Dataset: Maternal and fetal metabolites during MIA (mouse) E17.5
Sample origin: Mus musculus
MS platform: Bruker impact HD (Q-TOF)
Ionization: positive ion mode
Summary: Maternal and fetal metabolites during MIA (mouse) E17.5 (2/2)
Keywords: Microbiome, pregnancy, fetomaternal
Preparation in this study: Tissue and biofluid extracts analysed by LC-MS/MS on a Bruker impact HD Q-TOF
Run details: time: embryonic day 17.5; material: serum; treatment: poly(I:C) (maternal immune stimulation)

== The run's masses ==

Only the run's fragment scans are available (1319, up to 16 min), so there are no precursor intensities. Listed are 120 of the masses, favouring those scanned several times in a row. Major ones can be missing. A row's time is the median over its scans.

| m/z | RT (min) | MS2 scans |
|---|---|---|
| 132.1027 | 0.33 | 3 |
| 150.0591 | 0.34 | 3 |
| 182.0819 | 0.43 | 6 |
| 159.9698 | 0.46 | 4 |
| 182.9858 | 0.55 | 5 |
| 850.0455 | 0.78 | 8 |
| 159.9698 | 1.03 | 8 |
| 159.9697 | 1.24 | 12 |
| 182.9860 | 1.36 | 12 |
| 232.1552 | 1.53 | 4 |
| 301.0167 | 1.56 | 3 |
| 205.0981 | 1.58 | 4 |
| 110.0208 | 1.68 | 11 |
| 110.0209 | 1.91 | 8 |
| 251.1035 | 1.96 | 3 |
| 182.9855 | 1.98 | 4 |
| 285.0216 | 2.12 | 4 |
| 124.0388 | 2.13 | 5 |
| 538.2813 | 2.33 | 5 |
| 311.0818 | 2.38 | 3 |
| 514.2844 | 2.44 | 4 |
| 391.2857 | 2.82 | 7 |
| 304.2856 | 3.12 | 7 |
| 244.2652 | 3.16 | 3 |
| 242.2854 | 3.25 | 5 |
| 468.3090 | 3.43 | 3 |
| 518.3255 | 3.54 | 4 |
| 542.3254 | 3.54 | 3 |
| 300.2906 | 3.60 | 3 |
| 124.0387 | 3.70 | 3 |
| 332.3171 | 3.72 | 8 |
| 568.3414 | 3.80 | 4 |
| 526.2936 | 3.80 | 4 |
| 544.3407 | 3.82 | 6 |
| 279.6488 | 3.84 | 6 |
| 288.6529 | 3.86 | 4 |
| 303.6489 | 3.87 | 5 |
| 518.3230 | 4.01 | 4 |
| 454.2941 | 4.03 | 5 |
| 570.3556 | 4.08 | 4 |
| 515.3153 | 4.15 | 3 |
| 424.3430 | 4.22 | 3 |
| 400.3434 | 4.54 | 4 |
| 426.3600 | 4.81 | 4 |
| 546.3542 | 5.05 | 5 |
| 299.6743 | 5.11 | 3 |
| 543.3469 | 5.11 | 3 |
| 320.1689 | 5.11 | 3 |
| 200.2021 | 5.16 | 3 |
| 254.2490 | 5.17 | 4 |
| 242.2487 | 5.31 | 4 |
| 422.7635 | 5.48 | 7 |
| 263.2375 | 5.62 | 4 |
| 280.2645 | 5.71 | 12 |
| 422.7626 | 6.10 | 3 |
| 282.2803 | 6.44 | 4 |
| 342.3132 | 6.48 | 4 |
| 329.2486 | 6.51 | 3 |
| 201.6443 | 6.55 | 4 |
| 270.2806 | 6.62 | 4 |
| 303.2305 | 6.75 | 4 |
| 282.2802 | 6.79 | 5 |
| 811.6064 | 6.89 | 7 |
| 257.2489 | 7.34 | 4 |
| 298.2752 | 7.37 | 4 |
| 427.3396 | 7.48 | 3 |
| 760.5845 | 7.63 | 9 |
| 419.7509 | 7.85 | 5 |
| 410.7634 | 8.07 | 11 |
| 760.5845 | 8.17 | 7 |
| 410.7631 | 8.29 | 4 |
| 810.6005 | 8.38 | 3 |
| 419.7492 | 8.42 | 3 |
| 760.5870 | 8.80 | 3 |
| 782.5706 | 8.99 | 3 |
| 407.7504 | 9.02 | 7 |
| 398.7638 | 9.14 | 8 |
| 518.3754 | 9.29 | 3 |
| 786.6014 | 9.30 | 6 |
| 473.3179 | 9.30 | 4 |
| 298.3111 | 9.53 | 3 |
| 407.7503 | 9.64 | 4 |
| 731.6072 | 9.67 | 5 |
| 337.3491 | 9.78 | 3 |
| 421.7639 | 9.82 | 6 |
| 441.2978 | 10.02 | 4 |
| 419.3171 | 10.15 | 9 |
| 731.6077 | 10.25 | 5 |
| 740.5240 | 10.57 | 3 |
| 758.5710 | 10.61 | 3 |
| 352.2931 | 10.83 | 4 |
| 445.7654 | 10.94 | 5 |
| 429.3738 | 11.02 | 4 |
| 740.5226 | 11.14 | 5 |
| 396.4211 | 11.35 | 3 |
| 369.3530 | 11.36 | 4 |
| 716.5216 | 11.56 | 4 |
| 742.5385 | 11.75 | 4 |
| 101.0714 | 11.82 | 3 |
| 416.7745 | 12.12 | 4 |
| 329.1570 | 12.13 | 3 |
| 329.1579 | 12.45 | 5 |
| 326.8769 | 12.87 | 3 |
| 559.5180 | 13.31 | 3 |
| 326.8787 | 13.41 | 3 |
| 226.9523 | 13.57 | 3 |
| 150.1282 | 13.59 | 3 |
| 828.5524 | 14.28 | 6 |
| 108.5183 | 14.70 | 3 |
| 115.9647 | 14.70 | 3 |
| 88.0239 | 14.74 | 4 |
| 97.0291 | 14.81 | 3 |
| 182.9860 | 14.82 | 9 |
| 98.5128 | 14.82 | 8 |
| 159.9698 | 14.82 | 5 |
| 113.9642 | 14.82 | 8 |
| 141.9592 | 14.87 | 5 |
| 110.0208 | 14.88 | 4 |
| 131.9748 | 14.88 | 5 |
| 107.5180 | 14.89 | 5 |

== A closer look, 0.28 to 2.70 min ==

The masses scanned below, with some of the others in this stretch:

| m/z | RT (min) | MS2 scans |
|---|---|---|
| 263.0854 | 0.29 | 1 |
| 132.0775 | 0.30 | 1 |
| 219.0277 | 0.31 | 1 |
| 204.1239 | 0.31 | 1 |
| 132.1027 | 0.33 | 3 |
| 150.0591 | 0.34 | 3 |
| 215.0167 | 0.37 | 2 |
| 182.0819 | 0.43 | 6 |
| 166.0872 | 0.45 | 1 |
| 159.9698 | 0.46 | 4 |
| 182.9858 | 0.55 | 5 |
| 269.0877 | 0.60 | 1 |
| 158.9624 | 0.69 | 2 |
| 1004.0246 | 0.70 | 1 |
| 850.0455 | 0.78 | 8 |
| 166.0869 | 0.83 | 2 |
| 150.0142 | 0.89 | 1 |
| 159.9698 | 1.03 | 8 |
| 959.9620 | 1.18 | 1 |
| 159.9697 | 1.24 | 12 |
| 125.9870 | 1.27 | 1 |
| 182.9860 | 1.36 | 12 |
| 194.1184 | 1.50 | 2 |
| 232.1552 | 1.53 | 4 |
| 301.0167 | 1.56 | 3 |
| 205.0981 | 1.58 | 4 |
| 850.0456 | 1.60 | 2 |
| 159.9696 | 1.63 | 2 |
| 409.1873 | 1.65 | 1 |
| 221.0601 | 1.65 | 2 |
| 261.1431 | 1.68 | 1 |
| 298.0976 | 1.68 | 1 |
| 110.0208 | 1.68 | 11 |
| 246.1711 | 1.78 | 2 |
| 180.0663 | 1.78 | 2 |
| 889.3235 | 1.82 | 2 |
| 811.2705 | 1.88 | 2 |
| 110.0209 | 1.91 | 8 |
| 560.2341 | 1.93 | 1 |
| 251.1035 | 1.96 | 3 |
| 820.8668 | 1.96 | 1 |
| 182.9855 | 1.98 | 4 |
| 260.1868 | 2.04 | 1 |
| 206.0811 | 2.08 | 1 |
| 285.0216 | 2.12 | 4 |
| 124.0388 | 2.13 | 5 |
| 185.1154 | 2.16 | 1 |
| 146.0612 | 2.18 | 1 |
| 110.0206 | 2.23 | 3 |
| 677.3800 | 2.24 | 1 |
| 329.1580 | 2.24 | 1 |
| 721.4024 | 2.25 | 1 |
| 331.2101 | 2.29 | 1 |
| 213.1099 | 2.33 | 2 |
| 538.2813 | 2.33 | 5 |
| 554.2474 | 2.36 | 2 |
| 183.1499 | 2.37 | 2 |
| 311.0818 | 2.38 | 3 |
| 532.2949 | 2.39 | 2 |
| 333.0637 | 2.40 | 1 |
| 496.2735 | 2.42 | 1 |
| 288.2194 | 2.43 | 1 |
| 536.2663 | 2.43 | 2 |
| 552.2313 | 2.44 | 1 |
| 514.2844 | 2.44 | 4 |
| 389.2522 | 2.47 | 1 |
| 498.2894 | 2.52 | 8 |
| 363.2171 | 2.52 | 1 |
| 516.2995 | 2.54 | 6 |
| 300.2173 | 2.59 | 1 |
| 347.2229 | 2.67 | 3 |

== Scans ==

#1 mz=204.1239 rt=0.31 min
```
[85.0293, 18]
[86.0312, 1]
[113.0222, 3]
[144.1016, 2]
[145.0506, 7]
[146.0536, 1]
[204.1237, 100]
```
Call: Composition C9H18NO4+; not identified further.
Annotated peaks: 85.0293 C4H5O2+; 144.1016 C7H14NO2+ loss of C2H4O2; 145.0506 C6H9O4+ loss of C3H9N; 204.1237 C9H18NO4+ precursor

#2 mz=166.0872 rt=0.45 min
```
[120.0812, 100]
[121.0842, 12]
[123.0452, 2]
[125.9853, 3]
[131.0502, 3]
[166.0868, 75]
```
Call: Phenylalanine, NC(Cc1ccccc1)C(=O)O; C9H11NO2, [M+H]+. No standard was run. Class: Carboxylic acids and derivatives.
Chance of each structure for C9H11NO2 [M+H]+: 0.92 Phenylalanine, NC(Cc1ccccc1)C(=O)O; 0.08 something else
Annotated peaks: 120.0812 C8H10N+ phenylalanine immonium; 166.0868 C9H12NO2+ precursor

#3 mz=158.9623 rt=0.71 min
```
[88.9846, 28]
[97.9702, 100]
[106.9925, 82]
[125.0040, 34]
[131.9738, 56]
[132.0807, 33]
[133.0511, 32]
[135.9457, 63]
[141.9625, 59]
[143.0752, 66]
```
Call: Likely salt cluster ion. This scan alone may not settle the call.

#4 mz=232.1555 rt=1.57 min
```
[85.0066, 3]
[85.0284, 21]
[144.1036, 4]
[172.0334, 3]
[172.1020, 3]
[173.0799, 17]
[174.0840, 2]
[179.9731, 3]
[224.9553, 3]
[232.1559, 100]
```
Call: Fragments are those of a acylcarnitine. Mass fits CAR 4:0, C11H21NO4, as [M+H]+.
Annotated peaks: 85.0284 C4H5O2+; 173.0799 C8H13O4+ loss of C3H9N; 232.1559 C11H22NO4+ precursor

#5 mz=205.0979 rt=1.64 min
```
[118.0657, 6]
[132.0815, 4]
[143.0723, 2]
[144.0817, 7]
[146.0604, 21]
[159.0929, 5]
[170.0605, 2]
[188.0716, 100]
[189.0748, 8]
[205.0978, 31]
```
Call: C11H12N2O2, seen as [M+H]+. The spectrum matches Tryptophan, C(N)(Cc1c[nH]c2ccccc12)C(=O)O (MSI level 2). Could also be O=C(O)CNCc1c[nH]c2ccccc12.
Annotated peaks: 118.0657 C8H8N+ loss of C3H5NO2; 132.0815 C9H10N+ loss of C2H3NO2; 144.0817 C10H10N+ loss of CH3NO2; 146.0604 C9H8NO+ loss of C2H5NO; 159.0929 C10H11N2+ loss of CH2O2; 170.0605 C11H8NO+ loss of H2O + NH3; 188.0716 C11H10NO2+ loss of NH3; 205.0978 C11H13N2O2+ precursor

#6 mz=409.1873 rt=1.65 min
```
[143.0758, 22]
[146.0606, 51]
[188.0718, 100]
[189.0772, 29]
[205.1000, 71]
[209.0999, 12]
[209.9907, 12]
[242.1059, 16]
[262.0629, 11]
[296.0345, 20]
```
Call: Elutes with scan 5, and the two masses fit one molecule, C11H12N2O2, as [M+H]+ there and [2M+H]+ here. That would make the ion C22H25N4O4+.
Annotated peaks: 146.0606 C9H8NO+; 188.0718 C11H10NO2+; 205.1000 C16H13+

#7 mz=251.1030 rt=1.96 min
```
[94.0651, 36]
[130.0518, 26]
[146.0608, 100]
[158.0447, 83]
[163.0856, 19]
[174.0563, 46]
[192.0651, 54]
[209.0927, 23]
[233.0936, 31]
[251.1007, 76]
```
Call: [M+H]+ of C12H14N2O4; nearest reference CC(=O)NC(CC(=O)c1ccccc1N)C(=O)O, or a close isomer.
Annotated peaks: 94.0651 C6H8N+; 146.0608 C9H8NO+; 158.0447 C6H8NO4+ loss of C6H7N; 163.0856 C9H11N2O+ loss of C3H4O3; 174.0563 C10H8NO2+ loss of C2H7NO2; 192.0651 C10H10NO3+ loss of C2H5NO; 209.0927 C10H13N2O3+ loss of C2H2O; 233.0936 C12H13N2O3+ loss of H2O; 251.1007 C12H15N2O4+ precursor

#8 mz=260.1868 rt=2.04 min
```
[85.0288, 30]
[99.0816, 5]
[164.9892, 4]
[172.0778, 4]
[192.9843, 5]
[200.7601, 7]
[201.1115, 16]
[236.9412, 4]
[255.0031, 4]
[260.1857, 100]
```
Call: Composition C13H26NO4+; not identified further. Class: Fatty Acyls.
Annotated peaks: 85.0288 C4H5O2+; 99.0816 C6H11O+; 201.1115 C10H17O4+ loss of C3H9N; 260.1857 C13H26NO4+ precursor

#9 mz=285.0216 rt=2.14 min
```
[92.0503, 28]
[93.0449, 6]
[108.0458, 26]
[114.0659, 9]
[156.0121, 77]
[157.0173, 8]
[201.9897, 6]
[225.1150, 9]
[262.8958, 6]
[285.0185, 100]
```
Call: Tentatively Sulfachloropyridazine, Nc1ccc(S(=O)(=O)Nc2ccc(Cl)nn2)cc1 (C10H9ClN4O2S, [M+H]+). Class: Benzene and substituted derivatives.
Chance of each structure for C10H9ClN4O2S [M+H]+: 0.55 Sulfachloropyridazine, Nc1ccc(S(=O)(=O)Nc2ccc(Cl)nn2)cc1; 0.04 Sulfaclozine, Nc1ccc(S(=O)(=O)Nc2cncc(Cl)n2)cc1; 0.41 something else
Annotated peaks: 92.0503 C6H6N+; 93.0449 C5H5N2+; 114.0659 C4H8N3O+; 156.0121 C6H6NO2S+; 285.0185 C10H10ClN4O2S+ precursor

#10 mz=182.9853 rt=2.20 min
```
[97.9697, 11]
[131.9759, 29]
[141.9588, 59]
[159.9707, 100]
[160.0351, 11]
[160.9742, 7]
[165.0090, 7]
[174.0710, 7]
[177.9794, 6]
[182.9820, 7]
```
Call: Likely inorganic or metal-containing ion.

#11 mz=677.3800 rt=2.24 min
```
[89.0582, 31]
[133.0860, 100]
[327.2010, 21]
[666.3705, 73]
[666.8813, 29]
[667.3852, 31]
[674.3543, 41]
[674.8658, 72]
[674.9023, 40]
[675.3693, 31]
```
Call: No confident match or formula.

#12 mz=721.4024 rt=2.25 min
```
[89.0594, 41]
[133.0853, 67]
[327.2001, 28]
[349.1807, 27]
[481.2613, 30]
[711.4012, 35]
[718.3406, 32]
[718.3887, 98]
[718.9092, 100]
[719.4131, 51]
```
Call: Low-mass fragments fit 89.0594 C4H9O2+.

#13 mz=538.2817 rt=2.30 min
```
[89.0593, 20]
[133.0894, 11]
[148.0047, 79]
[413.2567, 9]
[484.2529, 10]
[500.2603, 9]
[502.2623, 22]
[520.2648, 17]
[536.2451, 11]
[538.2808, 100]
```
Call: Likely formula C26H45NO7S ([M+Na]+, ion C26H45NNaO7S+). Class: Steroids and steroid derivatives.
Chance of each structure for C26H45NO7S [M+Na]+: 0.07 taurohyocholic acid, CC(CCC(=O)NCCS(=O)(=O)O)C1CCC2C3C(O)C(O)C4CC(O)CCC4(C)C3CCC12C; 0.04 CC(CCC(=O)NCCS(=O)(=O)O)C1CCC2C3C(O)CC4CC(O)CCC4(C)C3(O)CCC12C; 0.03 CC(CCC(=O)NCCS(=O)(=O)O)C1CCC2C3(O)CCC4CC(O)CCC4(C)C3CC(O)C12C; 0.86 something else
Annotated peaks: 148.0047 C2H7NNaO3S+; 538.2808 C26H45NNaO7S+ precursor

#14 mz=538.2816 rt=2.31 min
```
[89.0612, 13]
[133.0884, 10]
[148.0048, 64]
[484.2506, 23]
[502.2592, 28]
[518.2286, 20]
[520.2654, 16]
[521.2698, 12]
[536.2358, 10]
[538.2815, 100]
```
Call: Likely formula C26H45NO7S ([M+Na]+, ion C26H45NNaO7S+). Class: Steroids and steroid derivatives.
Chance of each structure for C26H45NO7S [M+Na]+: 0.08 taurohyocholic acid, CC(CCC(=O)NCCS(=O)(=O)O)C1CCC2C3C(O)C(O)C4CC(O)CCC4(C)C3CCC12C; 0.04 CC(CCC(=O)NCCS(=O)(=O)O)C1CCC2C3C(O)CC4CC(O)CCC4(C)C3(O)CCC12C; 0.88 something else
Annotated peaks: 148.0048 C2H7NNaO3S+; 538.2815 C26H45NNaO7S+ precursor

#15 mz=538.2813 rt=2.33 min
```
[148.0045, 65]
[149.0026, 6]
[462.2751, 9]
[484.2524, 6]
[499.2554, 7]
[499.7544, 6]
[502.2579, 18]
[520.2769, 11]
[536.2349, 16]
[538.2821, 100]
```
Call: Likely formula C26H45NO7S ([M+Na]+, ion C26H45NNaO7S+). Class: Steroids and steroid derivatives.
Annotated peaks: 148.0045 C2H7NNaO3S+; 149.0026 C6H6NaOS+; 538.2821 C26H45NNaO7S+ precursor

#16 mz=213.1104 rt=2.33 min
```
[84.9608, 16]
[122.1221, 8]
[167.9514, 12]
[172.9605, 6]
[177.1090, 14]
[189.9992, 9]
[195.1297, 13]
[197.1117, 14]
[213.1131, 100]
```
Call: Best ion formula, uncertain: C11H17O4+. This scan alone may not settle the call.

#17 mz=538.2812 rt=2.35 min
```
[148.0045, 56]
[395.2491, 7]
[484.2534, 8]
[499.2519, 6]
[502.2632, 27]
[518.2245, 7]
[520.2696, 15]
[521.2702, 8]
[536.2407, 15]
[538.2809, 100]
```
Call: Likely formula C26H45NO7S ([M+Na]+, ion C26H45NNaO7S+). Class: Steroids and steroid derivatives.
Annotated peaks: 148.0045 C2H7NNaO3S+; 520.2696 C26H43NNaO6S+ loss of H2O; 538.2809 C26H45NNaO7S+ precursor

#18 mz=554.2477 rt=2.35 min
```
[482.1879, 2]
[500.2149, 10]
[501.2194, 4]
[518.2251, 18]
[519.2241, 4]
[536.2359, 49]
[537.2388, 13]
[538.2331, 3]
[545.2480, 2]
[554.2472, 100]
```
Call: Neutral losses: H2O to 536.2359, 2 H2O to 518.2251, 3 H2O to 500.2149.

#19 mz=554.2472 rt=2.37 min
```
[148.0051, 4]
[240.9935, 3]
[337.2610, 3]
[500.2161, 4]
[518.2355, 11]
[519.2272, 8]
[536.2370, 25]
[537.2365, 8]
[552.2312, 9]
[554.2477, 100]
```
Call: Neutral losses: H2O to 536.2370, 3 H2O to 500.2161.

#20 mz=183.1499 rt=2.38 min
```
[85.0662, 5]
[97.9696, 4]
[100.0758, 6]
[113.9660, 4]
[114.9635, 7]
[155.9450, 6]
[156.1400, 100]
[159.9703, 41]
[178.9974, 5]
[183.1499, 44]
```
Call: Composition C10H19N2O+; not identified further. This scan alone may not settle the call. Some main peaks are unassigned, so the spectrum may be mixed.

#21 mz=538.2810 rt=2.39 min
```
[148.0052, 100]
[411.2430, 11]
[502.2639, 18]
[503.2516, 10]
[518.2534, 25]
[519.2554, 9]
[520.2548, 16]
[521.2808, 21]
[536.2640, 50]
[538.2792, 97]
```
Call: Likely formula C26H45NO7S ([M+Na]+, ion C26H45NNaO7S+).
Annotated peaks: 411.2430 C19H39O7S+; 538.2792 C26H45NNaO7S+ precursor

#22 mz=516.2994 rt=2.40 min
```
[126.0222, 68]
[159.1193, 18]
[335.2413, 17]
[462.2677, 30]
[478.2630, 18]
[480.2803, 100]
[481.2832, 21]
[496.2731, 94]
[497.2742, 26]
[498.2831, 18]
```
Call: Likely taurohyocholic acid, CC(CCC(=O)NCCS(=O)(=O)O)C1CCC2C3C(O)C(O)C4CC(O)CCC4(C)C3CCC12C or a close isomer (C26H45NO7S, [M+H]+).
Chance of each structure for C26H45NO7S [M+H]+: 0.13 taurohyocholic acid, CC(CCC(=O)NCCS(=O)(=O)O)C1CCC2C3C(O)C(O)C4CC(O)CCC4(C)C3CCC12C; 0.05 CC(CCC(=O)NCCS(=O)(=O)O)C1CCC2C3CC(O)C4CC(O)CCC4(C)C3CC(O)C12C; 0.03 CC(CCC(=O)NCCS(=O)(=O)O)C1CCC2C3(O)CCC4CC(O)CCC4(C)C3CC(O)C12C; 0.79 something else
Annotated peaks: 126.0222 C2H8NO3S+; 159.1193 C9H19S+; 462.2677 C26H40NO4S+ loss of 3 H2O; 480.2803 C26H42NO5S+ loss of 2 H2O

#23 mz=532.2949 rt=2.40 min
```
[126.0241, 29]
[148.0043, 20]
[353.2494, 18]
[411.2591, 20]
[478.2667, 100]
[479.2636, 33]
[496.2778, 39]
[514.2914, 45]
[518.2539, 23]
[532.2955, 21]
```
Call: Best ion formula, uncertain: C26H46NO8S+.

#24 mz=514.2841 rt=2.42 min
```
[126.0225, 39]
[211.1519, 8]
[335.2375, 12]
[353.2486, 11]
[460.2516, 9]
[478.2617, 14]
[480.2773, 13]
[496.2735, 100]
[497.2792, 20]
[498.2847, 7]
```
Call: Likely formula C26H43NO7S ([M+H]+, ion C26H44NO7S+). Class: Steroids and steroid derivatives.
Chance of each structure for C26H43NO7S [M+H]+: 0.11 CC(CCC(=O)NCCS(=O)(=O)O)C1CCC2C3C(=O)C(O)C4CC(O)CCC4(C)C3CCC12C (in silico); 0.09 7-oxo-taurodeoxycholate, CC(CCC(=O)NCCS(=O)(=O)O)C1CCC2C3C(=O)CC4CC(O)CCC4(C)C3CC(O)C12C; 0.80 something else
Annotated peaks: 126.0225 C2H8NO3S+; 211.1519 C13H23S+; 460.2516 C26H38NO4S+ loss of 3 H2O; 478.2617 C26H40NO5S+ loss of 2 H2O; 496.2735 C26H42NO6S+ loss of H2O

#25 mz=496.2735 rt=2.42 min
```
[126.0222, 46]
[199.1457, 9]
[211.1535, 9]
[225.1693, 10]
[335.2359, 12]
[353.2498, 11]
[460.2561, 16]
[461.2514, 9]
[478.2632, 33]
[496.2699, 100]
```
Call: Comes out with scan 24, and together they fit one molecule, C26H43NO7S, as [M+H]+ there and [M+H-H2O]+ here. The ion is then C26H42NO6S+.
Annotated peaks: 126.0222 C2H8NO3S+; 335.2359 C24H31O+; 478.2632 C26H40NO5S+ loss of H2O; 496.2699 C26H42NO6S+ precursor

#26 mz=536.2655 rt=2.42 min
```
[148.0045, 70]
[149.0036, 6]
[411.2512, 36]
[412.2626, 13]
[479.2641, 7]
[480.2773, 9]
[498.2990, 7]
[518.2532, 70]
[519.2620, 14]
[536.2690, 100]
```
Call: Appears at about the same time as scan 24, and the two masses fit one molecule, C26H43NO7S, as [M+H]+ there and [M+Na]+ here. Tentatively CC(CCC(=O)NCCS(=O)(=O)O)C1CCC2C3C(O)CC4CC(O)CCC4(C)C3CC(=O)C12C or a related isomer (C26H43NO7S, [M+Na]+). Class: Steroids and steroid derivatives.
Annotated peaks: 148.0045 C2H7NNaO3S+; 149.0036 C6H6NaOS+; 412.2626 C24H39NNaOS+; 518.2532 C26H41NNaO6S+ loss of H2O; 536.2690 C26H43NNaO7S+ precursor

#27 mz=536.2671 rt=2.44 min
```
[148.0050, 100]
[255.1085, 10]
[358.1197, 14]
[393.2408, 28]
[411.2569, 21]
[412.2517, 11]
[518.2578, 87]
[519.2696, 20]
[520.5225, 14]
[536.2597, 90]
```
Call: Elutes with scan 24, and together they fit one molecule, C26H43NO7S, as [M+H]+ there and [M+Na]+ here. Going by this scan only: Neutral losses: H2O to 518.2578. Tentative formulas, best first: C28H44NO5P2+, score 0.88. Top candidate: [M+H]+ of C28H43NO5P2.

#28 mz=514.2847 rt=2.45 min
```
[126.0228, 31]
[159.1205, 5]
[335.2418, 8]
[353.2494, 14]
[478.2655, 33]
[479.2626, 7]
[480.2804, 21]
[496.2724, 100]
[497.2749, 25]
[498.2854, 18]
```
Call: Elutes with scan 26, and together they fit one molecule, C26H43NO7S, as [M+Na]+ there and [M+H]+ here. That would make the ion C26H44NO7S+.
Chance of each structure for C26H43NO7S [M+H]+: 0.11 CC(CCC(=O)NCCS(=O)(=O)O)C1CCC2C3C(=O)C(O)C4CC(O)CCC4(C)C3CCC12C (in silico); 0.09 7-oxo-taurodeoxycholate, CC(CCC(=O)NCCS(=O)(=O)O)C1CCC2C3C(=O)CC4CC(O)CCC4(C)C3CC(O)C12C; 0.80 something else
Annotated peaks: 126.0228 C2H8NO3S+; 159.1205 C9H19S+; 478.2655 C26H40NO5S+ loss of 2 H2O; 496.2724 C26H42NO6S+ loss of H2O

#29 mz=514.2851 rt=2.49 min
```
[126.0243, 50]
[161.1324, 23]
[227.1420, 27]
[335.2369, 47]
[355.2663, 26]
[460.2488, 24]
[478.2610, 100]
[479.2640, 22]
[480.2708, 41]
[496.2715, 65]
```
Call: Appears at about the same time as scan 26, and together they fit one molecule, C26H43NO7S, as [M+Na]+ there and [M+H]+ here. That would make the ion C26H44NO7S+.
Chance of each structure for C26H43NO7S [M+H]+: 0.20 7-oxo-taurodeoxycholate, CC(CCC(=O)NCCS(=O)(=O)O)C1CCC2C3C(=O)CC4CC(O)CCC4(C)C3CC(O)C12C; 0.80 something else
Annotated peaks: 161.1324 C12H17+; 227.1420 C16H19O+; 335.2369 C24H31O+; 355.2663 C21H39O2S+; 478.2610 C26H40NO5S+ loss of 2 H2O; 496.2715 C26H42NO6S+ loss of H2O

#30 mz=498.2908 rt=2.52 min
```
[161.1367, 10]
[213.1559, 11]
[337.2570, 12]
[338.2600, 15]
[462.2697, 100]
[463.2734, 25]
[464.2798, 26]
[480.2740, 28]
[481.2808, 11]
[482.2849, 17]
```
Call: Elutes with scan 22, and the two masses fit one molecule, C26H45NO7S, as [M+H]+ there and [M+H-H2O]+ here. From this scan alone: Tentatively Taurocholic acid, CC(CCC(=O)NCCS(=O)(=O)O)C1CCC2C3C(O)CC4CC(O)CCC4(C)C3CC(O)C12C or a related isomer (C26H45NO7S, [M+H-H2O]+). Class: Steroids and steroid derivatives.
Annotated peaks: 161.1367 C9H21S+; 462.2697 C26H40NO4S+ loss of 2 H2O; 480.2740 C26H42NO5S+ loss of H2O

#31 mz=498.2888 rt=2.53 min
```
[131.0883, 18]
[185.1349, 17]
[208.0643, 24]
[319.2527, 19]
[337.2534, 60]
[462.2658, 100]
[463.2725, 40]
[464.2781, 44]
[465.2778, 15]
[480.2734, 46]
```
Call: Elutes with scan 22, and together they fit one molecule, C26H45NO7S, as [M+H]+ there and [M+H-H2O]+ here. Going by this scan only: Tentatively Taurocholic acid, CC(CCC(=O)NCCS(=O)(=O)O)C1CCC2C3C(O)CC4CC(O)CCC4(C)C3CC(O)C12C (C26H45NO7S, [M+H-H2O]+).
Chance of each structure for C26H45NO7S [M+H-H2O]+: 0.63 Taurocholic acid, CC(CCC(=O)NCCS(=O)(=O)O)C1CCC2C3C(O)CC4CC(O)CCC4(C)C3CC(O)C12C; 0.04 CC(CCC(=O)NCCS(=O)(=O)O)C1CCC2C3(O)CCC4CC(O)CCC4(C)C3CC(O)C12C; 0.33 something else
Annotated peaks: 131.0883 C7H15S+; 185.1349 C11H21S+; 208.0643 C7H14NO4S+; 462.2658 C26H40NO4S+ loss of 2 H2O

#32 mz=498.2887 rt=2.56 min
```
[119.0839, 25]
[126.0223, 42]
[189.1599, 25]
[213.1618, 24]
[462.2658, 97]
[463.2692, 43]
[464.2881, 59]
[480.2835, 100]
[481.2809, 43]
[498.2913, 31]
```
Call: Elutes with scan 22, and together they fit one molecule, C26H45NO7S, as [M+H]+ there and [M+H-H2O]+ here. So this ion is probably C26H44NO6S+.

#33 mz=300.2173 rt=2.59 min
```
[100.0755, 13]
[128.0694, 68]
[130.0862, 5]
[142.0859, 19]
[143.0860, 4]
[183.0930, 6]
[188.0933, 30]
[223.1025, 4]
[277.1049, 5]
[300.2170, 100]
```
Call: Likely formula C16H29NO4 ([M+H]+, ion C16H30NO4+). Class: Carboxylic acids and derivatives.
Chance of each structure for C16H29NO4 [M+H]+: 0.22 4-(2-ethylhexoxy)-4-oxo-2-pyrrolidin-1-ylbutanoic acid, CCCCC(CC)COC(=O)CC(C(=O)O)N1CCCC1; 0.08 CCCCC(CC)COC(=O)CCN1CCCC1C(=O)O (in silico); 0.70 something else
Annotated peaks: 100.0755 C5H10NO+; 128.0694 C6H10NO2+; 130.0862 C6H12NO2+; 142.0859 C7H12NO2+; 143.0860 C11H11+; 188.0933 C8H14NO4+; 300.2170 C16H30NO4+ precursor

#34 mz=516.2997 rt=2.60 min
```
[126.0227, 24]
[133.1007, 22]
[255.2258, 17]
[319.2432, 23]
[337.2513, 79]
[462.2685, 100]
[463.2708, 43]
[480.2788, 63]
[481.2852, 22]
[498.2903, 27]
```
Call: Likely Taurocholic acid, CC(CCC(=O)NCCS(=O)(=O)O)C1CCC2C3C(O)CC4CC(O)CCC4(C)C3CC(O)C12C or a close isomer (C26H45NO7S, [M+H]+). Class: Steroids and steroid derivatives.
Chance of each structure for C26H45NO7S [M+H]+: 0.46 Taurocholic acid, CC(CCC(=O)NCCS(=O)(=O)O)C1CCC2C3C(O)CC4CC(O)CCC4(C)C3CC(O)C12C; 0.09 CC(CCC(=O)NCCS(=O)(=O)O)C1CCC2C3(O)CCC4CC(O)CCC4(C)C3CC(O)C12C; 0.05 taurohyocholic acid, CC(CCC(=O)NCCS(=O)(=O)O)C1CCC2C3C(O)C(O)C4CC(O)CCC4(C)C3CCC12C; 0.40 something else
Annotated peaks: 126.0227 C2H8NO3S+; 133.1007 C10H13+; 337.2513 C24H33O+; 462.2685 C26H40NO4S+ loss of 3 H2O; 480.2788 C26H42NO5S+ loss of 2 H2O; 498.2903 C26H44NO6S+ loss of H2O

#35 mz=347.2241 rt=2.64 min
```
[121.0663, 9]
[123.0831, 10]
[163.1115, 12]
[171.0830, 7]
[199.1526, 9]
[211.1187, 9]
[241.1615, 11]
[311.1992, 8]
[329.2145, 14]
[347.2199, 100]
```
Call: Composition C21H31O4+; not identified further. This scan alone may not settle the call.

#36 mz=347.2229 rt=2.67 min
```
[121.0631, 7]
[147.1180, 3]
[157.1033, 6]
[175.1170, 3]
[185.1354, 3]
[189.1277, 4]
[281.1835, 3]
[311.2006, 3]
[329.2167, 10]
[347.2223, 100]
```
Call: Composition C21H31O4+; not identified further.

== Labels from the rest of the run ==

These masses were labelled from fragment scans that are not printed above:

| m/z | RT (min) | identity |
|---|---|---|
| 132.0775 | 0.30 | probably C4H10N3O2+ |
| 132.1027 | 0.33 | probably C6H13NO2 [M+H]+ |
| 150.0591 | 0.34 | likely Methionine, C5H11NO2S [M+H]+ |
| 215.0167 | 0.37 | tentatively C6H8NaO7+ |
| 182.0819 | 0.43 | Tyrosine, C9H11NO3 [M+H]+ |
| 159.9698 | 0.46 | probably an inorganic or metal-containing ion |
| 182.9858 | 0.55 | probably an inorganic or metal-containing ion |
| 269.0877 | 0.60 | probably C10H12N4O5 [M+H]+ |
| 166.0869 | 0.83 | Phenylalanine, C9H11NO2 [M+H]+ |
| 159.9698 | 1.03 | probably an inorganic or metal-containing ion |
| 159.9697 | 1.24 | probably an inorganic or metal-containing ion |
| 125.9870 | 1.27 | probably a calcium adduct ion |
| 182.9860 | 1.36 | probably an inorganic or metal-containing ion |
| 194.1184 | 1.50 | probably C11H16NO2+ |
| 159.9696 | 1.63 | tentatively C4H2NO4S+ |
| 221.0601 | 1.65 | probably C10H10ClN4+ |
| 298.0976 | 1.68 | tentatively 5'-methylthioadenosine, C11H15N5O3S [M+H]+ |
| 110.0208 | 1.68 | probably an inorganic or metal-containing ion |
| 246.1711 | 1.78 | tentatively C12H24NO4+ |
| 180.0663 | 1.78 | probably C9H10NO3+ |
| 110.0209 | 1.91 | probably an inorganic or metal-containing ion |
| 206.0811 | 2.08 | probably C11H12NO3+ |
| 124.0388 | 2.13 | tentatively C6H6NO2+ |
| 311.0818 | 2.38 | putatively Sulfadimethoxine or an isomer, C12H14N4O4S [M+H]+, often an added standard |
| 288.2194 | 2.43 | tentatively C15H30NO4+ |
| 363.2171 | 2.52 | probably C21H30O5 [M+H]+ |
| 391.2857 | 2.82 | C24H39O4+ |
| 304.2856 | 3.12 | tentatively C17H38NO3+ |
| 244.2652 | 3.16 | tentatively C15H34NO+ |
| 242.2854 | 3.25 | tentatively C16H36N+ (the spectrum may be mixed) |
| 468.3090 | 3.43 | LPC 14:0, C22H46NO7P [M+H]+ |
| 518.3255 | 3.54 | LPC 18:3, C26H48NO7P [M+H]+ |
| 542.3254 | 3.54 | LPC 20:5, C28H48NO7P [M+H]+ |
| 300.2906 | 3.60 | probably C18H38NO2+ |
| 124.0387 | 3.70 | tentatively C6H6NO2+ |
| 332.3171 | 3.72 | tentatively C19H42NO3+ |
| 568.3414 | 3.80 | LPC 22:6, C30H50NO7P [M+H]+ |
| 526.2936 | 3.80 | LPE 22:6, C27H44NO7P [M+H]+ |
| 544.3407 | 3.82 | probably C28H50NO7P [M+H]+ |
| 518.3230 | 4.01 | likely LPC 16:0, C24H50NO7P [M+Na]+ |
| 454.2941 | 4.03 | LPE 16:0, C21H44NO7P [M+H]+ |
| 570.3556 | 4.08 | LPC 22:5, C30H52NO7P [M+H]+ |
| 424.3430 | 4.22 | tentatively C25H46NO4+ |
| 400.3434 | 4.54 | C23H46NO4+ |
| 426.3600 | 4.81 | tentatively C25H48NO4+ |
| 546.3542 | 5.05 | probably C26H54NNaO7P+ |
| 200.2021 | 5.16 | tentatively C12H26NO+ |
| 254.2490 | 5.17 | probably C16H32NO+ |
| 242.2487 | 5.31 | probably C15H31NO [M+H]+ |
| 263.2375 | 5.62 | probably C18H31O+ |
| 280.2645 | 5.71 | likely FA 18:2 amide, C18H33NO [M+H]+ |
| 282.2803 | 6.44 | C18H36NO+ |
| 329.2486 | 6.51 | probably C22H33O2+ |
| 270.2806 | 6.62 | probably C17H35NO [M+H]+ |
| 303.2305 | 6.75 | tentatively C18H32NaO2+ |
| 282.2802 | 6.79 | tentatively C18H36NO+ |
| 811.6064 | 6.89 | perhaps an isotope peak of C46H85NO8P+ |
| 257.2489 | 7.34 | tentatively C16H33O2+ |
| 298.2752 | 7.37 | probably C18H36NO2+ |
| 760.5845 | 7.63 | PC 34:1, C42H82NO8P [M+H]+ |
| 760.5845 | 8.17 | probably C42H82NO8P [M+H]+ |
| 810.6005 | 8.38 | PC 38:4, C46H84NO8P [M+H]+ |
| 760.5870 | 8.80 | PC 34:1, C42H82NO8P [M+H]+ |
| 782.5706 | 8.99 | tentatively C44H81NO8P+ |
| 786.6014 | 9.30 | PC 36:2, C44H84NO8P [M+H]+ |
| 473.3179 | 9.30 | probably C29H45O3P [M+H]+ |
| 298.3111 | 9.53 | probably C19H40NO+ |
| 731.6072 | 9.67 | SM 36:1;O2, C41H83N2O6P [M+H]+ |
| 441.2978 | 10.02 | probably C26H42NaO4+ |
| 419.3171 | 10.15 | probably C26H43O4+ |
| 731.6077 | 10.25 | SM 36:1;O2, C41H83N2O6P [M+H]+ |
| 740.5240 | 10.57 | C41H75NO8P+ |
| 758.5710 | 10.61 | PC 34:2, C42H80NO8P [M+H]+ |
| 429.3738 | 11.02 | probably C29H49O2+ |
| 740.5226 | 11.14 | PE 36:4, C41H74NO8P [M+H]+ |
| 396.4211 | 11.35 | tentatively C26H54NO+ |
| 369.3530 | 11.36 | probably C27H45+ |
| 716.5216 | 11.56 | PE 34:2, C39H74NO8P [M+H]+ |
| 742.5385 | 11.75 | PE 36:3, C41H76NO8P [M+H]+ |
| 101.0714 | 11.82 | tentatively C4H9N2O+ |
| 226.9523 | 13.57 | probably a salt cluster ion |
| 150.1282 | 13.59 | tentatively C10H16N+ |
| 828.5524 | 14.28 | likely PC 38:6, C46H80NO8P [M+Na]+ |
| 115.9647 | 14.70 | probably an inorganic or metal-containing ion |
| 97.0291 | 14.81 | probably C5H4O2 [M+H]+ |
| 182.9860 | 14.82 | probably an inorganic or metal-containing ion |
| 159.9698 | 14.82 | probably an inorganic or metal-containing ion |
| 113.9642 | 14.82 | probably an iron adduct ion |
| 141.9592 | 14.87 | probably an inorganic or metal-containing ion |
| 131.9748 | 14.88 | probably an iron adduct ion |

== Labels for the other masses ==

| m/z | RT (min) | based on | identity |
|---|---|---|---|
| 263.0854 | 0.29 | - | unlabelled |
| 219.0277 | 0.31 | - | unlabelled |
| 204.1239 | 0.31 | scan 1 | C9H18NO4+ |
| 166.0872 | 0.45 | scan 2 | Phenylalanine, C9H11NO2 [M+H]+ |
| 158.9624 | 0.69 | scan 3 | probably a salt cluster ion |
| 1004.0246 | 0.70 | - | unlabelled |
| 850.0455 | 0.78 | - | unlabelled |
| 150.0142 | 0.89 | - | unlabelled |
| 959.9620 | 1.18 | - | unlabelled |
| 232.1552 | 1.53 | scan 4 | CAR 4:0, C11H21NO4 [M+H]+ |
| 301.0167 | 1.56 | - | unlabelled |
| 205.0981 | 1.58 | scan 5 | putatively Tryptophan or an isomer, C11H12N2O2 [M+H]+ |
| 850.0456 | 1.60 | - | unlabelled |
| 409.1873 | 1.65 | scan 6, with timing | probably [2M+H]+ of the molecule that gives 205.0981 (putatively Tryptophan or an isomer) |
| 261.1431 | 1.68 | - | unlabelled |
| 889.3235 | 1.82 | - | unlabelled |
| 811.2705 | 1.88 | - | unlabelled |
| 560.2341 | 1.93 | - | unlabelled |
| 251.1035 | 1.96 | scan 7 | tentatively CC(=O)NC(CC(=O)c1ccccc1N)C(=O)O or an isomer, C12H14N2O4 [M+H]+ |
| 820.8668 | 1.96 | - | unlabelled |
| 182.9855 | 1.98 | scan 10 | probably an inorganic or metal-containing ion |
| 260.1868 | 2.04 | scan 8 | C13H26NO4+ |
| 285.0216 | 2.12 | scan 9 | tentatively Sulfachloropyridazine, C10H9ClN4O2S [M+H]+, often an added standard |
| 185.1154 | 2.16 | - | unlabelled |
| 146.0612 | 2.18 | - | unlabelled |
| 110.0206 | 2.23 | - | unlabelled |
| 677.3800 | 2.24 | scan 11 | unlabelled |
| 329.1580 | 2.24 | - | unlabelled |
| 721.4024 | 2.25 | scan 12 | unlabelled |
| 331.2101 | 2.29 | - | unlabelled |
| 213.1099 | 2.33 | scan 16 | tentatively C11H17O4+ |
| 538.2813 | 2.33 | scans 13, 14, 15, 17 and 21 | probably C26H45NO7S [M+Na]+ |
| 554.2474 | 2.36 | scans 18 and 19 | unlabelled |
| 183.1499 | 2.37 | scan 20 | probably C10H19N2O+ (the spectrum may be mixed) |
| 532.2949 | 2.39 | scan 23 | tentatively C26H46NO8S+ |
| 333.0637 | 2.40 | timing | probably [M+Na]+ of the molecule that gives 311.0818 (putatively Sulfadimethoxine or an isomer), often an added standard |
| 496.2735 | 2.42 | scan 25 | C26H42NO6S+ |
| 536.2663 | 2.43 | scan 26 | tentatively CC(CCC(=O)NCCS(=O)(=O)O)C1CCC2C3C(O)CC4CC(O)CCC4(C)C3CC(=O)C12C or an isomer, C26H43NO7S [M+Na]+ |
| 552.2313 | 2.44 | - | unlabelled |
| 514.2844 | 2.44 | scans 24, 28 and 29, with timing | probably [M+H]+ of the molecule that gives 536.2663 (C26H43NO7S) |
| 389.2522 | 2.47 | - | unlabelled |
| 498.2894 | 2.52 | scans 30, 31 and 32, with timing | tentatively Taurocholic acid or an isomer, C26H45NO7S [M+H-H2O]+, though it may just be [M+H-H2O]+ of the molecule that gives 516.2995 (likely taurohyocholic acid or an isomer) |
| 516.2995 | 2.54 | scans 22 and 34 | likely taurohyocholic acid or an isomer, C26H45NO7S [M+H]+ |
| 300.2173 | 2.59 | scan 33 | probably C16H29NO4 [M+H]+ |
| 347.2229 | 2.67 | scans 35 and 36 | probably C21H31O4+ |
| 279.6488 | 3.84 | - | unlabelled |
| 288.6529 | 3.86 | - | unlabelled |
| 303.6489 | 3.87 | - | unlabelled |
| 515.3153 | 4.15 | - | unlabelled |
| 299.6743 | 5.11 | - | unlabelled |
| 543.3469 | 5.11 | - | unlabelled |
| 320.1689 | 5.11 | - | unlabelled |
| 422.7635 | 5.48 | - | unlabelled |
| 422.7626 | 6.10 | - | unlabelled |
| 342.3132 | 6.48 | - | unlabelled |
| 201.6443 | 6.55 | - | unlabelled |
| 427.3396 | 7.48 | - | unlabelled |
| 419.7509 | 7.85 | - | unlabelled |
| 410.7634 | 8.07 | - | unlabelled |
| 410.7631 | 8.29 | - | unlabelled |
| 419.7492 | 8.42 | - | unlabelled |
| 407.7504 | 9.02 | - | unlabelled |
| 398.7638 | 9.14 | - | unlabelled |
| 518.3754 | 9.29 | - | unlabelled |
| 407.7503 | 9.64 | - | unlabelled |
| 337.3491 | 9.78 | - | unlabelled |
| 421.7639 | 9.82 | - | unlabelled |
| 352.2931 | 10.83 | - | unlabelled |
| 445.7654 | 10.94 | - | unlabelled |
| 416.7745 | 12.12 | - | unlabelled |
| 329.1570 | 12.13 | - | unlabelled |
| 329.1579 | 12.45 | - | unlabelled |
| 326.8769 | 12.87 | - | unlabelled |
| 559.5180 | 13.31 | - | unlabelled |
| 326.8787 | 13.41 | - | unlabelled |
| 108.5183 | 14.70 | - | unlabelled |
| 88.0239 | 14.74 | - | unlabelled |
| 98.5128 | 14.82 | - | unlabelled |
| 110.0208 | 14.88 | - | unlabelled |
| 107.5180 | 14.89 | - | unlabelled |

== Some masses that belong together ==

- At 1.58 min, 2 masses probably come from one molecule, putatively Tryptophan or an isomer (C11H12N2O2): 205.0981 [M+H]+ and 409.1873 [2M+H]+.
- At 2.38 min, 2 masses probably come from one molecule, putatively Sulfadimethoxine or an isomer (C12H14N4O4S), often an added standard: 311.0818 [M+H]+ and 333.0637 [M+Na]+.
- At 2.43 min, 2 masses probably come from one molecule, tentatively CC(CCC(=O)NCCS(=O)(=O)O)C1CCC2C3C(O)CC4CC(O)CCC4(C)C3CC(=O)C12C or an isomer (C26H43NO7S): 536.2663 [M+Na]+ and 514.2844 [M+H]+.